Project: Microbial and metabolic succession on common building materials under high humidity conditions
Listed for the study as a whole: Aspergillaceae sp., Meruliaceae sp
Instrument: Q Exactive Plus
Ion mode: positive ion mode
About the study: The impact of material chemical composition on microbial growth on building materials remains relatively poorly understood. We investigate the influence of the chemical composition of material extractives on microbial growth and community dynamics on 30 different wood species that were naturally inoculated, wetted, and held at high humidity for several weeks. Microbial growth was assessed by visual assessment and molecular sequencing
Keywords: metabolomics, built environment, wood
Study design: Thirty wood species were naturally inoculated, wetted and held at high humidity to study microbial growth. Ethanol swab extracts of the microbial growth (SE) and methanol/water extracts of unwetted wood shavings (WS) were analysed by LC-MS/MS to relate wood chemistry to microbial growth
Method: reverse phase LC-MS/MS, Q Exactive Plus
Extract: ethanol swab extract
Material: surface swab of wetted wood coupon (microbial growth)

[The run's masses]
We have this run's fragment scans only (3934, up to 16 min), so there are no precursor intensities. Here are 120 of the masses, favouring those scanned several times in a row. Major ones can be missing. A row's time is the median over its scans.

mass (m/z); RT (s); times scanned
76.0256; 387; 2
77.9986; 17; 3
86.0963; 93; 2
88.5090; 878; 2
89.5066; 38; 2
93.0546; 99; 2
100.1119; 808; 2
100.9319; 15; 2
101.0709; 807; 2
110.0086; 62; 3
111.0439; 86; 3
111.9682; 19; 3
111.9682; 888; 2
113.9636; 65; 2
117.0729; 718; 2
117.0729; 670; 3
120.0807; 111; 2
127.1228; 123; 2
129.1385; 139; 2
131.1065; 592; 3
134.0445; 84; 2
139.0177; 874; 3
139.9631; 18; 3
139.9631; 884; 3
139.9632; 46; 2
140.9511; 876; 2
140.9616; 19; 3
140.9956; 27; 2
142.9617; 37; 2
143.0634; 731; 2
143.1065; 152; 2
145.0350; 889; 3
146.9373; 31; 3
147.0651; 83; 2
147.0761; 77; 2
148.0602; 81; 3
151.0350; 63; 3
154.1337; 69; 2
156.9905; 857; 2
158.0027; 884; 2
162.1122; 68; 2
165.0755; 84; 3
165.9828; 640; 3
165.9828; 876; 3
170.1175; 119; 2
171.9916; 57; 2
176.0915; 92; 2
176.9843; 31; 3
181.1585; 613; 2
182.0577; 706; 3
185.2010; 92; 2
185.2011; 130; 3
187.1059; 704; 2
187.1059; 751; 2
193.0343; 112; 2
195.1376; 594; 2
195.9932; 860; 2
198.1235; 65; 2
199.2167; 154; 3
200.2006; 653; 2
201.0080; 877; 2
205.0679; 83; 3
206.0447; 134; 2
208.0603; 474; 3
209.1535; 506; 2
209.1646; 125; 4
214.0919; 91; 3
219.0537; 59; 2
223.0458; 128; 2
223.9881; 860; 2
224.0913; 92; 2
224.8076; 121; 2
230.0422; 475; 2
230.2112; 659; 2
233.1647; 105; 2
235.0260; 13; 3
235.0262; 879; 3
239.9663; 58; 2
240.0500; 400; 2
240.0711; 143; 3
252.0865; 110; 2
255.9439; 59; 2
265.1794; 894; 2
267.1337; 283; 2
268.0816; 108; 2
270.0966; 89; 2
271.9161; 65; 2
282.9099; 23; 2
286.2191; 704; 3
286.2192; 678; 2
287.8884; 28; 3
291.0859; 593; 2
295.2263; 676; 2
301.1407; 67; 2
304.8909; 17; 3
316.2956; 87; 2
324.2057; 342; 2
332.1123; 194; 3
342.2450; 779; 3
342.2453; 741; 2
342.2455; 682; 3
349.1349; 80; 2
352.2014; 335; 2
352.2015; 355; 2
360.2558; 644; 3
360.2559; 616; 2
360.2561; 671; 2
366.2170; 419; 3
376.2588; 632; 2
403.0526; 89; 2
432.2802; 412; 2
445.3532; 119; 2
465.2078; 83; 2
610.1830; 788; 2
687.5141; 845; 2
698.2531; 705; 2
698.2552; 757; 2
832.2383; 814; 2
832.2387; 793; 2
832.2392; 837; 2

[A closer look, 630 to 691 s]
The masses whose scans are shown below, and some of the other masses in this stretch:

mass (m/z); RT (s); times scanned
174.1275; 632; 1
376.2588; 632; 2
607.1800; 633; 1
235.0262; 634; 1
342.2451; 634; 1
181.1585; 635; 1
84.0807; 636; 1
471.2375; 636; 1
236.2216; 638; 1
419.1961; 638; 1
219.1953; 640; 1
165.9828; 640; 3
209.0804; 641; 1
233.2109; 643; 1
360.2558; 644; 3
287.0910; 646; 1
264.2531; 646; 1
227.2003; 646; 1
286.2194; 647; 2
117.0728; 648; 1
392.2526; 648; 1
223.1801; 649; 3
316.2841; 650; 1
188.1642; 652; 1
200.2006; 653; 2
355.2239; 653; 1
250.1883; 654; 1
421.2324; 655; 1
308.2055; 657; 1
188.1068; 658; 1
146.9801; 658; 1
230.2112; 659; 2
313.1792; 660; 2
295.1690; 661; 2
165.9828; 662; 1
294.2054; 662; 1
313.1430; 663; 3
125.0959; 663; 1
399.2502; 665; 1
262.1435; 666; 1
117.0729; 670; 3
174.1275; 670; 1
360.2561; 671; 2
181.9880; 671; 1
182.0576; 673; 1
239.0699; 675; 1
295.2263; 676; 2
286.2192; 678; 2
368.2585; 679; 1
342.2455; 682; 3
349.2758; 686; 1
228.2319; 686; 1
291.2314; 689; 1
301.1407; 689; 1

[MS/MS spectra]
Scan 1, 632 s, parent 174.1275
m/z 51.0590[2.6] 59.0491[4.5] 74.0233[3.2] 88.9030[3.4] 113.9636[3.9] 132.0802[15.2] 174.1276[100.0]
Likely formula C12H15N ([M+H]+, ion C12H16N+).

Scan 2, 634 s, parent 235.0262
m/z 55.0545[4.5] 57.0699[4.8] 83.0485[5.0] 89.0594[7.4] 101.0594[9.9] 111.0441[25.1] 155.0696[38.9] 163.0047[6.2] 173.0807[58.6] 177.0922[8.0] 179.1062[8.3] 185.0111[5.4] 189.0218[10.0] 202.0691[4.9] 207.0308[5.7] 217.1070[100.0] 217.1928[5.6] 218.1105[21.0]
Losses from the precursor: CH2O2 to 189.0218, SO3 to 155.0696. Low-mass fragments fit 155.0696 C8H11O3+, 111.0441 C6H7O2+, 101.0594 C5H9O2+, 89.0594 C4H9O2+. Formula: undetermined. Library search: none.

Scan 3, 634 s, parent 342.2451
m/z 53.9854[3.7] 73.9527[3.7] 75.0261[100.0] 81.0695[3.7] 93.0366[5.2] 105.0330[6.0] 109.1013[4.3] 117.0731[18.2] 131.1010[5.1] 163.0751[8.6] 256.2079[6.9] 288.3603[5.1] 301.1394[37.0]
Tentative composition C19H36NO2S+. A better scan would help confirm this.
Fragment ions:
75.0261: C3H7S+
93.0366: C3H9OS+
105.0330: C7H5O+
109.1013: C8H13+
117.0731: C6H13S+
163.0751: C10H11O2+

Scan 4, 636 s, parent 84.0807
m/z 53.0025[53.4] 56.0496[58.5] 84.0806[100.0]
Composition C5H10N+; not identified further. A better scan would help confirm this.
Candidates for C5H11NO [M+H-H2O]+, with the chance of each:
N-Butylformamide, CCCCNC=O: 0.25
Isovaleramide, CC(C)CC(N)=O: 0.09
N-Isobutylformamide, CC(C)CNC=O: 0.06
N-propylacetamide, CCCNC(C)=O: 0.04
Pentanamide, CCCCC(N)=O: 0.04
something else: 0.52
Fragment ions:
56.0496: C3H6N+ (C2H4 lost)
84.0806: precursor

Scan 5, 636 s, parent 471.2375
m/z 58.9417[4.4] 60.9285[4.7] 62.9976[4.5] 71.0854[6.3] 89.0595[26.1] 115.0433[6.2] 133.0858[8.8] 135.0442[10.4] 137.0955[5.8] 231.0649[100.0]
Tentative composition C27H35O7+.
Fragment ions:
71.0854: C5H11+
135.0442: C8H7O2+
137.0955: C9H13O+
231.0649: C13H11O4+

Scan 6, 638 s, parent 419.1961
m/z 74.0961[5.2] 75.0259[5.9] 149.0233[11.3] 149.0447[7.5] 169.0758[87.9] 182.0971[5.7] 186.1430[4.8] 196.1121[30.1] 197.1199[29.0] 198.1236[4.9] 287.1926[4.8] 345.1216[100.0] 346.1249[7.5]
Low-mass fragments fit 149.0447 C5H9O5+, 74.0961 C4H12N+. Formula: undetermined. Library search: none.

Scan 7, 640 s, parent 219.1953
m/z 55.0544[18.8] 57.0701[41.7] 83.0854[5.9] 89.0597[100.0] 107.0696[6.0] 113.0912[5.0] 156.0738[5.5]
Tentatively 1-[2-(2-butoxyethoxy)ethoxy]butane, CCCCOCCOCCOCCCC (C12H26O3, [M+H]+). Class: Organooxygen compounds.
Candidates for C12H26O3 [M+H]+, with the chance of each:
1-[2-(2-butoxyethoxy)ethoxy]butane, CCCCOCCOCCOCCCC: 0.55
something else: 0.45
Fragment ions:
55.0544: C4H7+
57.0701: C4H9+ (C8H18O3 lost)
83.0854: C6H11+
107.0696: C4H11O3+ (C8H16 lost)

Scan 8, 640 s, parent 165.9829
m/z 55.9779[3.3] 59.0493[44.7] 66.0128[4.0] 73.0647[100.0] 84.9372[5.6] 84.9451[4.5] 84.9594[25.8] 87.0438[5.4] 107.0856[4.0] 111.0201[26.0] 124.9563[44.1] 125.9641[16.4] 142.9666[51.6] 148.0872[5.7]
Likely inorganic or metal-containing ion. A better scan would help confirm this.

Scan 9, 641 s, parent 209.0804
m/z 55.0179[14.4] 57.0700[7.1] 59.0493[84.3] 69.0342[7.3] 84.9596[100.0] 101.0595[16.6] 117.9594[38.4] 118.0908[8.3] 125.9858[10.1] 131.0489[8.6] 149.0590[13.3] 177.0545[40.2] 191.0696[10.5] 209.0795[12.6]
Composition C11H13O4+; not identified further.
Candidates for C11H12O4 [M+H]+, with the chance of each:
Sinapaldehyde, COc1cc(C=CC=O)cc(OC)c1O: 0.19
Methyl ferulate, COC(=O)C=Cc1ccc(O)c(OC)c1: 0.06
something else: 0.75
Fragment ions:
55.0179: C3H3O+ (C8H10O3 lost)
57.0700: C4H9+ (C7H4O4 lost)
59.0493: C3H7O+ (C8H6O3 lost)
69.0342: C4H5O+ (C7H8O3 lost)
101.0595: C5H9O2+ (C6H4O2 lost)
131.0489: C9H7O+ (C2H6O3 lost)
149.0590: C9H9O2+ (C2H4O2 lost)
177.0545: C10H9O3+ (CH4O lost)
191.0696: C11H11O3+ (H2O lost)
209.0795: precursor

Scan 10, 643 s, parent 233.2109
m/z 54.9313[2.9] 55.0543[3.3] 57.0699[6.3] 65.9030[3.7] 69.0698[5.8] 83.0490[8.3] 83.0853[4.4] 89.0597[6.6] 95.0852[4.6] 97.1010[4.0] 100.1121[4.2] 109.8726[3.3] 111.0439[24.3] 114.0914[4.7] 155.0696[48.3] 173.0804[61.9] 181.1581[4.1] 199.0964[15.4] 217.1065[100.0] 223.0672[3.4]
Low-mass fragments fit 89.0597 C4H9O2+, 57.0699 C4H9+. Formula: undetermined. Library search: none.

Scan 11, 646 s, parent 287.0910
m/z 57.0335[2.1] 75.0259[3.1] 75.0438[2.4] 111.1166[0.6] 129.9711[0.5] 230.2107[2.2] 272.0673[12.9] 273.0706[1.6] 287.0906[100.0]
Likely formula C16H14O5 ([M+H]+, ion C16H15O5+).
Fragment ions:
57.0335: C3H5O+
75.0438: C3H7O2+
272.0673: C15H12O5+•
287.0906: precursor

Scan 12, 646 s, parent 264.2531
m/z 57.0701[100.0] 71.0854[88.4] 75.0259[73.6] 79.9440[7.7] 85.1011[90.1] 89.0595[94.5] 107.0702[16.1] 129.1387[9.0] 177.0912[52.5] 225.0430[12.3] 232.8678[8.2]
Likely formula C14H30O3 ([M+NH4]+, ion C14H34NO3+). Class: Organooxygen compounds.
Candidates for C14H30O3 [M+NH4]+, with the chance of each:
2-(2-decoxyethoxy)ethanol, CCCCCCCCCCOCCOCCO: 0.13
2-[2-(7-methylnonoxy)ethoxy]ethanol, CCC(C)CCCCCCOCCOCCO: 0.10
2-[2-(8-methylnonoxy)ethoxy]ethanol, CC(C)CCCCCCCOCCOCCO: 0.05
2-[2-(3-methylnonoxy)ethoxy]ethanol, CCCCCCC(C)CCOCCOCCO: 0.03
CC(C)CCCC(C)CCOCCOCCO (in silico): 0.03
something else: 0.66
Fragment ions:
57.0701: C4H9+
71.0854: C5H11+
85.1011: C6H13+
107.0702: C4H11O3+ (C10H23N lost)

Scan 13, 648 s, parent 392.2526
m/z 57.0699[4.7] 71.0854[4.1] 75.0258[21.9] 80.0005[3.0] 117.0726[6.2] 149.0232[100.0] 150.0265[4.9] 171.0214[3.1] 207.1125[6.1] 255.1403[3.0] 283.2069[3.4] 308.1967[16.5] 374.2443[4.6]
Tentative composition C21H34N3O4+.
Fragment ions:
57.0699: C4H9+
71.0854: C5H11+
149.0232: C8H5O3+
207.1125: C11H15N2O2+ (C10H19NO2 lost)
308.1967: C16H26N3O3+ (C5H8O lost)
374.2443: C21H32N3O3+ (H2O lost)

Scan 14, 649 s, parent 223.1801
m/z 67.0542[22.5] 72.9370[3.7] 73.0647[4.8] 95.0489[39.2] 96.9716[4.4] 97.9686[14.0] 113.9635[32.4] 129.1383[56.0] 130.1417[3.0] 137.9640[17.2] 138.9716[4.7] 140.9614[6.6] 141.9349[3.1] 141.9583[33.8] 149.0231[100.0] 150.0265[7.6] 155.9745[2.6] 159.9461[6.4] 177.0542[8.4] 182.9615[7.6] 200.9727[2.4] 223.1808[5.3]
Tentative composition C13H23N2O+. This spectrum alone may not be enough to confirm it. Much of the strong signal is not assigned to this ion.

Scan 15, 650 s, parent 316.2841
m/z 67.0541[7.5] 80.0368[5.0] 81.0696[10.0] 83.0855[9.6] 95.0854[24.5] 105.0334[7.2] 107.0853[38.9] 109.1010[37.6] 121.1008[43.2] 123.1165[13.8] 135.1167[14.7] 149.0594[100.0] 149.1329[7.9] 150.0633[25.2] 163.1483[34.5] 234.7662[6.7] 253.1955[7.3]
Tentative composition C18H38NO3+. This spectrum alone may not be enough to confirm it.
Candidates for C18H34O3 [M+NH4]+, with the chance of each:
FA 18:1+1O, CCCCCCCCC1OC1CCCCCCCC(=O)O: 0.20
something else: 0.80
Fragment ions:
67.0541: C5H7+
81.0696: C6H9+
83.0855: C6H11+
95.0854: C7H11+
107.0853: C8H11+
109.1010: C8H13+
121.1008: C9H13+
123.1165: C9H15+
135.1167: C10H15+
149.1329: C11H17+
163.1483: C12H19+

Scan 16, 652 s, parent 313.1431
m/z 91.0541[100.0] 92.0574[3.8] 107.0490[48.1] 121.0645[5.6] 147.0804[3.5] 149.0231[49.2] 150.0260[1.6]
Likely formula C19H20O4 ([M+H]+, ion C19H21O4+).
Fragment ions:
91.0541: C7H7+
107.0490: C7H7O+
121.0645: C8H9O+ (C11H12O3 lost)
149.0231: C8H5O3+ (C11H16O lost)

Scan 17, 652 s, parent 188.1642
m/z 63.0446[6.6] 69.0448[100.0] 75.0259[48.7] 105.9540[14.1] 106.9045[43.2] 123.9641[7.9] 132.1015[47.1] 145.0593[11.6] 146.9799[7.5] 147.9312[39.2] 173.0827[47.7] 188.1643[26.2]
Tentative composition C10H22NO2+. Much of the strong signal is not assigned to this ion.

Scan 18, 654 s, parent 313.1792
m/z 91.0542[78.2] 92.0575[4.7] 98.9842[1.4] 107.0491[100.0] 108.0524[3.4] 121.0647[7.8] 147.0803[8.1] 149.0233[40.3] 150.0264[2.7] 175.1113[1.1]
Tentative composition C20H25O3+.
Fragment ions:
91.0542: C7H7+
107.0491: C7H7O+
121.0647: C8H9O+ (C12H16O2 lost)
147.0803: C10H11O+ (C10H14O2 lost)
149.0233: C8H5O3+ (C12H20 lost)

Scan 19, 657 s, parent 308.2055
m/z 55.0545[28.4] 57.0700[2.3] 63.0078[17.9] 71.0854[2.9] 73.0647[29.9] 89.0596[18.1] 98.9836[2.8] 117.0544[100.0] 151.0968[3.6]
Likely formula C14H26O6 ([M+NH4]+, ion C14H30NO6+).
Candidates for C14H26O6 [M+NH4]+, with the chance of each:
CC(OC(=O)OC(C)(C)C)C(C)OC(=O)OC(C)(C)C: 0.11
CC(C)(C)OC(=O)OCCCCOC(=O)OC(C)(C)C (in silico): 0.08
butan-2-yl 3-butan-2-yloxycarbonyloxybutan-2-yl carbonate, CCC(C)OC(=O)OC(C)C(C)OC(=O)OC(C)CC: 0.04
something else: 0.77
Fragment ions:
55.0545: C4H7+
63.0078: CH3O3+
73.0647: C4H9O+
89.0596: C4H9O2+
117.0544: C5H9O3+ (C9H21NO3 lost)

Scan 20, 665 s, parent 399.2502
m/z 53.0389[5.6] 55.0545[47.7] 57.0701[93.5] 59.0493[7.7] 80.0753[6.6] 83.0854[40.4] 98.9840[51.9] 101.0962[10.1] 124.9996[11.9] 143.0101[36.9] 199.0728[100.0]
C18H39O7P, seen as [M+H]+. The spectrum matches Tri(butoxyethyl)phosphate, CCCCOCCOP(=O)(OCCOCCCC)OCCOCCCC (MSI level 2). Class: Organic acids and derivatives > Organic phosphoric acids and derivatives.
Fragment ions:
55.0545: C4H7+
57.0701: C4H9+
83.0854: C6H11+
98.9840: H4O4P+
101.0962: C6H13O+
124.9996: C2H6O4P+
143.0101: C2H8O5P+
199.0728: C6H16O5P+

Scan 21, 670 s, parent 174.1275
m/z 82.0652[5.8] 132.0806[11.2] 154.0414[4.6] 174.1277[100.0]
Likely formula C12H15N ([M+H]+, ion C12H16N+).
Fragment ions:
82.0652: C5H8N+ (C7H8 lost)
132.0806: C9H10N+ (C3H6 lost)
174.1277: precursor

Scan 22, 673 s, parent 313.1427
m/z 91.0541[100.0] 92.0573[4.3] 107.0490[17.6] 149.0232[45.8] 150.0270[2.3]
[M+H]+ of C19H20O4: Benzyl butyl phthalate, CCCCOC(=O)c1ccccc1C(=O)OCc1ccccc1, or an isomer much like it. Class: Benzene and substituted derivatives.
Candidates for C19H20O4 [M+H]+, with the chance of each:
Benzyl butyl phthalate, CCCCOC(=O)c1ccccc1C(=O)OCc1ccccc1: 0.40
1-O-benzyl 2-O-(2-methylpropyl) benzene-1,2-dicarboxylate, CC(C)COC(=O)c1ccccc1C(=O)OCc1ccccc1: 0.04
something else: 0.56
Fragment ions:
91.0541: C7H7+
107.0490: C7H7O+
149.0232: C8H5O3+ (C11H16O lost)

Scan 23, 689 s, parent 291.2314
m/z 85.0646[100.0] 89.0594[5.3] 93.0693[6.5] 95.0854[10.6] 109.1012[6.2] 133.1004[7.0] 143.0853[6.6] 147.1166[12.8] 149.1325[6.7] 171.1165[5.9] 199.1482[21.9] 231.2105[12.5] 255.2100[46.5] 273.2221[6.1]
Composition C19H31O2+; not identified further.
Fragment ions:
85.0646: C5H9O+
93.0693: C7H9+ (C12H22O2 lost)
95.0854: C7H11+ (C12H20O2 lost)
109.1012: C8H13+ (C11H18O2 lost)
133.1004: C10H13+ (C9H18O2 lost)
143.0853: C11H11+
147.1166: C11H15+ (C8H16O2 lost)
149.1325: C11H17+ (C8H14O2 lost)
231.2105: C17H27+ (C2H4O2 lost)
255.2100: C19H27+ (2 H2O lost)

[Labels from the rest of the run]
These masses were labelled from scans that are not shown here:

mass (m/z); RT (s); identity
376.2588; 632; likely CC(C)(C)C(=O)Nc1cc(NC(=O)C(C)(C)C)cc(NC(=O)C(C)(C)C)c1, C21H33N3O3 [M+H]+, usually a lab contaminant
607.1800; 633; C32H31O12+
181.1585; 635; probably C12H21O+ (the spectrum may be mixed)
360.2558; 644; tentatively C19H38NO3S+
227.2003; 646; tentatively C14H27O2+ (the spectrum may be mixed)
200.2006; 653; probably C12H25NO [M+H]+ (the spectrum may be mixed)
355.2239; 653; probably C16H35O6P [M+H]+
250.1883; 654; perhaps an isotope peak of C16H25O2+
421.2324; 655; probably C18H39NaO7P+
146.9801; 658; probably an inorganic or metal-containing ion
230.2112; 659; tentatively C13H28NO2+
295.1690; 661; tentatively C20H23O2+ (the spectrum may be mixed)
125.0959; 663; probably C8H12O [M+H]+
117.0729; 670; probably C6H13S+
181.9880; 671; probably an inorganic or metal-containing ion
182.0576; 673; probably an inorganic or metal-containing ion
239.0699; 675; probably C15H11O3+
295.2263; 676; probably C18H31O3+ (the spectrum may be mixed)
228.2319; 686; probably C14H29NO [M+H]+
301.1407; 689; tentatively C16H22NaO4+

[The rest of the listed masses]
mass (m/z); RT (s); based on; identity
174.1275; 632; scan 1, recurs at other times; probably C12H15N [M+H]+ (perhaps background, or a peak's tail)
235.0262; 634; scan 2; unassigned
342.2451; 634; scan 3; tentatively C19H36NO2S+
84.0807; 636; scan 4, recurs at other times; probably C5H10N+ (perhaps background, or a peak's tail)
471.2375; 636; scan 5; tentatively C27H35O7+
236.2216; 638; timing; probably [M+NH4]+ of the molecule that gives 219.1953 (tentatively 1-[2-(2-butoxyethoxy)ethoxy]butane), usually a lab contaminant
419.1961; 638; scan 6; unassigned
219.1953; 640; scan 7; tentatively 1-[2-(2-butoxyethoxy)ethoxy]butane, C12H26O3 [M+H]+, usually a lab contaminant
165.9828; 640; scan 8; probably an inorganic or metal-containing ion
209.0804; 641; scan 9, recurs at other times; C11H13O4+ (perhaps background, or a peak's tail)
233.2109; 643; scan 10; unassigned
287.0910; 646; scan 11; probably C16H14O5 [M+H]+
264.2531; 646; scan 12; probably C14H30O3 [M+NH4]+
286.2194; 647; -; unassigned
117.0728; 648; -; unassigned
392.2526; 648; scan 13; tentatively C21H34N3O4+
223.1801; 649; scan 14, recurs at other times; tentatively C13H23N2O+ (the spectrum may be mixed) (perhaps background, or a peak's tail)
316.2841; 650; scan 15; tentatively C18H38NO3+
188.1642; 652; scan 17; tentatively C10H22NO2+ (the spectrum may be mixed)
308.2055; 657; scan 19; probably C14H26O6 [M+NH4]+
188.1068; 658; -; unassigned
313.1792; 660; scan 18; tentatively C20H25O3+
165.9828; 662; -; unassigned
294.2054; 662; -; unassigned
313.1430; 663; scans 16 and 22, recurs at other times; Benzyl butyl phthalate or an isomer, C19H20O4 [M+H]+, usually a lab contaminant (perhaps background, or a peak's tail)
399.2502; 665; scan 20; putatively Tri(butoxyethyl)phosphate, C18H39O7P [M+H]+, usually a lab contaminant
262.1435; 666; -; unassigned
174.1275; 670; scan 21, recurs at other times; probably C12H15N [M+H]+ (perhaps background, or a peak's tail)
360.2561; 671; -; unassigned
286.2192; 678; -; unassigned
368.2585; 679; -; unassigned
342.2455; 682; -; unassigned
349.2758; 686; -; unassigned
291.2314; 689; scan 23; C19H31O2+

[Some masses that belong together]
- At 640 s, 2 masses probably come from one molecule, tentatively 1-[2-(2-butoxyethoxy)ethoxy]butane (C12H26O3), usually a lab contaminant: 219.1953 [M+H]+ and 236.2216 [M+NH4]+.